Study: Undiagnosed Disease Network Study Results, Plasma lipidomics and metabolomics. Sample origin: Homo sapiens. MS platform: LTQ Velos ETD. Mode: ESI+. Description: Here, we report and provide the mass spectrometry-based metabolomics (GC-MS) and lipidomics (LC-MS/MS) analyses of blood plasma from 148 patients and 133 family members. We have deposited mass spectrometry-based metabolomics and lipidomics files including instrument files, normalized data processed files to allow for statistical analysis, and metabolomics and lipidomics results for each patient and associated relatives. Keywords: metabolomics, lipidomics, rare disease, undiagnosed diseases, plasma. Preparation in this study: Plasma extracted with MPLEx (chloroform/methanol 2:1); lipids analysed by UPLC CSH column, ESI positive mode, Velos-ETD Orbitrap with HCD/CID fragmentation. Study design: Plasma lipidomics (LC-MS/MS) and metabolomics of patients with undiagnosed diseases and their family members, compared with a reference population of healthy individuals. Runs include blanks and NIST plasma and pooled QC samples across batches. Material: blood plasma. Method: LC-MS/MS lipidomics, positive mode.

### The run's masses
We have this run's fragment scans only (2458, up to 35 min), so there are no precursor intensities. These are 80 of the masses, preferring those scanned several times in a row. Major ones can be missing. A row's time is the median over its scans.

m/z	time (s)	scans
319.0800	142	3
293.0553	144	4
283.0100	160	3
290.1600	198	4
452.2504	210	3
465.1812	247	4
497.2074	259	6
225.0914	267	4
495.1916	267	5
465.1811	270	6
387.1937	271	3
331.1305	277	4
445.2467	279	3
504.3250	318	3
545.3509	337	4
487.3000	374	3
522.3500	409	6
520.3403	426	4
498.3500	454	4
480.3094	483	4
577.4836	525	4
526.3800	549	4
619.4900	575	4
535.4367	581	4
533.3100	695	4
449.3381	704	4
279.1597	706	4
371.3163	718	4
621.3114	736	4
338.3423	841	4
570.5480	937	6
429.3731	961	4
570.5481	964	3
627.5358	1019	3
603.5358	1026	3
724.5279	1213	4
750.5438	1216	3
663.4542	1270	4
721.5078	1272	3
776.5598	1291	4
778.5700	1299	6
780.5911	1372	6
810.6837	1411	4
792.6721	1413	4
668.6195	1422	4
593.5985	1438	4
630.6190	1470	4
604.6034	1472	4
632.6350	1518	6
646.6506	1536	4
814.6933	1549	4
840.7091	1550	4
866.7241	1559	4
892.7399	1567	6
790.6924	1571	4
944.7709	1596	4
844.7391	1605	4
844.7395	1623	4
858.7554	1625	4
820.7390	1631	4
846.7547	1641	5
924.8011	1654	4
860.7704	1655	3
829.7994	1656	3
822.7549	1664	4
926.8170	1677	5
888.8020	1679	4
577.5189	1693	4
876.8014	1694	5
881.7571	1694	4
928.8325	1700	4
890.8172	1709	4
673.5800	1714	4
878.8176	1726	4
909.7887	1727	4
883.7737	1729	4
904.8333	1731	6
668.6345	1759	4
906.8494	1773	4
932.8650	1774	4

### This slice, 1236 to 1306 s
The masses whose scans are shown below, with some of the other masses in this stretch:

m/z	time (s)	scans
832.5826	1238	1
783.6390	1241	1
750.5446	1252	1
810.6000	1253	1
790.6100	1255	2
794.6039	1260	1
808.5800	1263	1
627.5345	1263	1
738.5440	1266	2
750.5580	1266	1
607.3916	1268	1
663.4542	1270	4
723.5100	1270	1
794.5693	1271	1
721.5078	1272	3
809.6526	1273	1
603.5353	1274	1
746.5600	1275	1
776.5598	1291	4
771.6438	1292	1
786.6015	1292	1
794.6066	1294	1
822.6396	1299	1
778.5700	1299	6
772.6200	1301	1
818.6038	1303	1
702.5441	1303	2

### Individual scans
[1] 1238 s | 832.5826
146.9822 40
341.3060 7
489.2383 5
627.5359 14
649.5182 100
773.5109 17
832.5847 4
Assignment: A weak lead: PC 38:4, C46H84NO8P, [M+Na]+. Estimated probability 0.50.
Annotated peaks:
  m/z 146.9822 C2H5NaO4P+
  m/z 341.3060 C21H41O3+
  m/z 489.2383 C25H39NaO6P+
  m/z 773.5109 C43H75NaO8P+
  m/z 832.5847 precursor

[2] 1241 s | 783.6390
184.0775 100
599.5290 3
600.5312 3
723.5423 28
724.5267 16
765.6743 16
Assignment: Tentative composition C45H88N2O6P+.

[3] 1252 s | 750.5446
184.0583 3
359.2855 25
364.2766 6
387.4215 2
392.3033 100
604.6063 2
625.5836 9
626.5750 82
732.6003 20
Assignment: Tentative composition C43H77NO7P+.

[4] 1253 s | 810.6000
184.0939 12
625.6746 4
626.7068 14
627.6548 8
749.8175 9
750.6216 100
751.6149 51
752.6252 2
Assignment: Tentative composition C46H85NO8P+. A better scan would help confirm this.

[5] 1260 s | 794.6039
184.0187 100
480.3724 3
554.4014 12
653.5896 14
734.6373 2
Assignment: Tentative composition C46H85NO7P+. A better scan would help confirm this. Much of the strong signal is not assigned to this ion.

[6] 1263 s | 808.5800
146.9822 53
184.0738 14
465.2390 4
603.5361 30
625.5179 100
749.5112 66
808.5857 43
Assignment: Tentative composition C44H84NNaO8P+. Estimated probability 0.64. Class: Glycerophospholipids.
Annotated peaks:
  m/z 146.9822 C2H5NaO4P+
  m/z 749.5112 C41H75NaO8P+
  m/z 808.5857 precursor

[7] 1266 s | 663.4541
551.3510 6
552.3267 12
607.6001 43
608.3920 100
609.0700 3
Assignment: The ion is C42H64O4P+. A better scan would help confirm this. Much of the strong signal is not assigned to this ion.

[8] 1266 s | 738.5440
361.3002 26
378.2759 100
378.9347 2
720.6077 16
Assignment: The ion is C42H77NO7P+. Estimated probability 0.98. Class: Glycerophospholipids. A better scan would help confirm this.
Annotated peaks:
  m/z 378.2759 C19H41NO4P+

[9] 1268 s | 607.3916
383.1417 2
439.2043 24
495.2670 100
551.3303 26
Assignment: C38H56O4P+; most likely C38H55O4P as [M+H]+. No structure assigned. Estimated probability 0.88. Class: Organic phosphoric acids and derivatives.
Annotated peaks:
  m/z 439.2043 C26H32O4P+
  m/z 495.2670 C30H40O4P+
  m/z 551.3303 C34H48O4P+
Ranked candidates for C38H55O4P [M+H]+:
  CC(C)(C)c1ccc(OP(=O)(Oc2ccc(C(C)(C)C)cc2C(C)(C)C)Oc2ccc(C(C)(C)C)cc2C(C)(C)C)cc1 (in silico), p=16%
  (2-tert-butylphenyl) bis(2,4-ditert-butylphenyl) phosphate, CC(C)(C)c1ccc(OP(=O)(Oc2ccccc2C(C)(C)C)Oc2ccc(C(C)(C)C)cc2C(C)(C)C)c(C(C)(C)C)c1, p=4%
  none of these, p=80%

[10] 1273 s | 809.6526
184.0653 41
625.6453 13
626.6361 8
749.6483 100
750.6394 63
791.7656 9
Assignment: A weak lead: SM 42:4;O2, C47H89N2O6P, [M+H]+. A better scan would help confirm this. Estimated probability 0.68.
Annotated peaks:
  m/z 749.6483 C46H88NO4P+•
  m/z 750.6394 C45H87N2O4P+•

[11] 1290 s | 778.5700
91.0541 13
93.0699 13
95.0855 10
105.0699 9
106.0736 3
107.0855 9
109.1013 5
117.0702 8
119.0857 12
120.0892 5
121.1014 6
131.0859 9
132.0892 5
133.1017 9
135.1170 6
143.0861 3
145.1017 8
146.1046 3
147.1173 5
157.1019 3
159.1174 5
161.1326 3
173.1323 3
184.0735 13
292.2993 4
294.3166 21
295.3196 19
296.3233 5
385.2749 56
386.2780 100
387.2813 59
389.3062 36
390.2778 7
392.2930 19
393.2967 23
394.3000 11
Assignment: Low-mass fragments fit 147.1173 C11H15+, 145.1017 C11H13+, 135.1170 C10H15+, 133.1017 C10H13+, 131.0859 C10H11+, 121.1014 C9H13+, 119.0857 C9H11+, 117.0702 C9H9+, 107.0855 C8H11+, 105.0699 C8H9+, 95.0855 C7H11+, 93.0699 C7H9+, 91.0541 C7H7+. Formula: undetermined. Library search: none.

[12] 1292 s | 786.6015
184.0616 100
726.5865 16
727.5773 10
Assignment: Tentative composition C44H85NO8P+. Estimated probability 0.73. Class: Glycerophospholipids.
Annotated peaks:
  m/z 184.0616 C8H10NO4+

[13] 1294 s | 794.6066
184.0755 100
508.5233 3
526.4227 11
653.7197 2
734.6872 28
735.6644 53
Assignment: C46H85NO7P+; most likely C46H84NO7P as [M+H]+. No structure assigned. Estimated probability 0.89.
Annotated peaks:
  m/z 184.0755 C12H10NO+
  m/z 526.4227 C27H61NO6P+

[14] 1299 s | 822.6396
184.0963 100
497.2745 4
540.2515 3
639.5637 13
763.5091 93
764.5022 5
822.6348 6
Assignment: C48H89NO7P+; most likely C48H88NO7P as [M+H]+. No structure assigned. A better scan would help confirm this. Estimated probability 0.75.
Annotated peaks:
  m/z 184.0963 C9H14NO3+
  m/z 822.6348 precursor

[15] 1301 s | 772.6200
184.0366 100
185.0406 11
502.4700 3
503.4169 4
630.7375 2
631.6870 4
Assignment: C44H87NO7P+; most likely C44H86NO7P as [M+H]+. No structure assigned. A better scan would help confirm this. Estimated probability 0.79.
Annotated peaks:
  m/z 184.0366 C4H11NO5P+

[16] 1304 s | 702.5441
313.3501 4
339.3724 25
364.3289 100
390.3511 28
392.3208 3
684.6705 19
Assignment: Tentative composition C39H77NO7P+. A better scan would help confirm this.

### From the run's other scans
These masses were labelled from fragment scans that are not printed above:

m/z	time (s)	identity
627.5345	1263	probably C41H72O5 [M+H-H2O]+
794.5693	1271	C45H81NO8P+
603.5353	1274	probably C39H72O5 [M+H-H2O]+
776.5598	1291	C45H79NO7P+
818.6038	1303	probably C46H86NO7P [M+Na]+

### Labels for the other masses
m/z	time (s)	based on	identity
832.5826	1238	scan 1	tentatively PC 38:4, C46H84NO8P [M+Na]+
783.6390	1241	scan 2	tentatively C45H88N2O6P+
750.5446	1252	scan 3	tentatively C43H77NO7P+
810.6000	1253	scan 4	tentatively C46H85NO8P+
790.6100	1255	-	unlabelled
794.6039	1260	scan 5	tentatively C46H85NO7P+ (the spectrum may be mixed)
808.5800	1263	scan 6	tentatively C44H84NNaO8P+
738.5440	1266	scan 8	probably C42H77NO7P+
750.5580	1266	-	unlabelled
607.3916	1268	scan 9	probably C38H55O4P [M+H]+
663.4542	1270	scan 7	probably C42H64O4P+ (the spectrum may be mixed)
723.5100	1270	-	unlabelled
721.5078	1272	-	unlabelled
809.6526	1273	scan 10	tentatively SM 42:4;O2, C47H89N2O6P [M+H]+
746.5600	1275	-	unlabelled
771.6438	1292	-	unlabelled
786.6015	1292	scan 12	tentatively C44H85NO8P+
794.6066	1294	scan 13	probably C46H84NO7P [M+H]+
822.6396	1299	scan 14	probably C48H88NO7P [M+H]+
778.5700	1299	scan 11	unlabelled
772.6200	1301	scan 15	probably C44H86NO7P [M+H]+
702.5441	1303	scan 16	tentatively C39H77NO7P+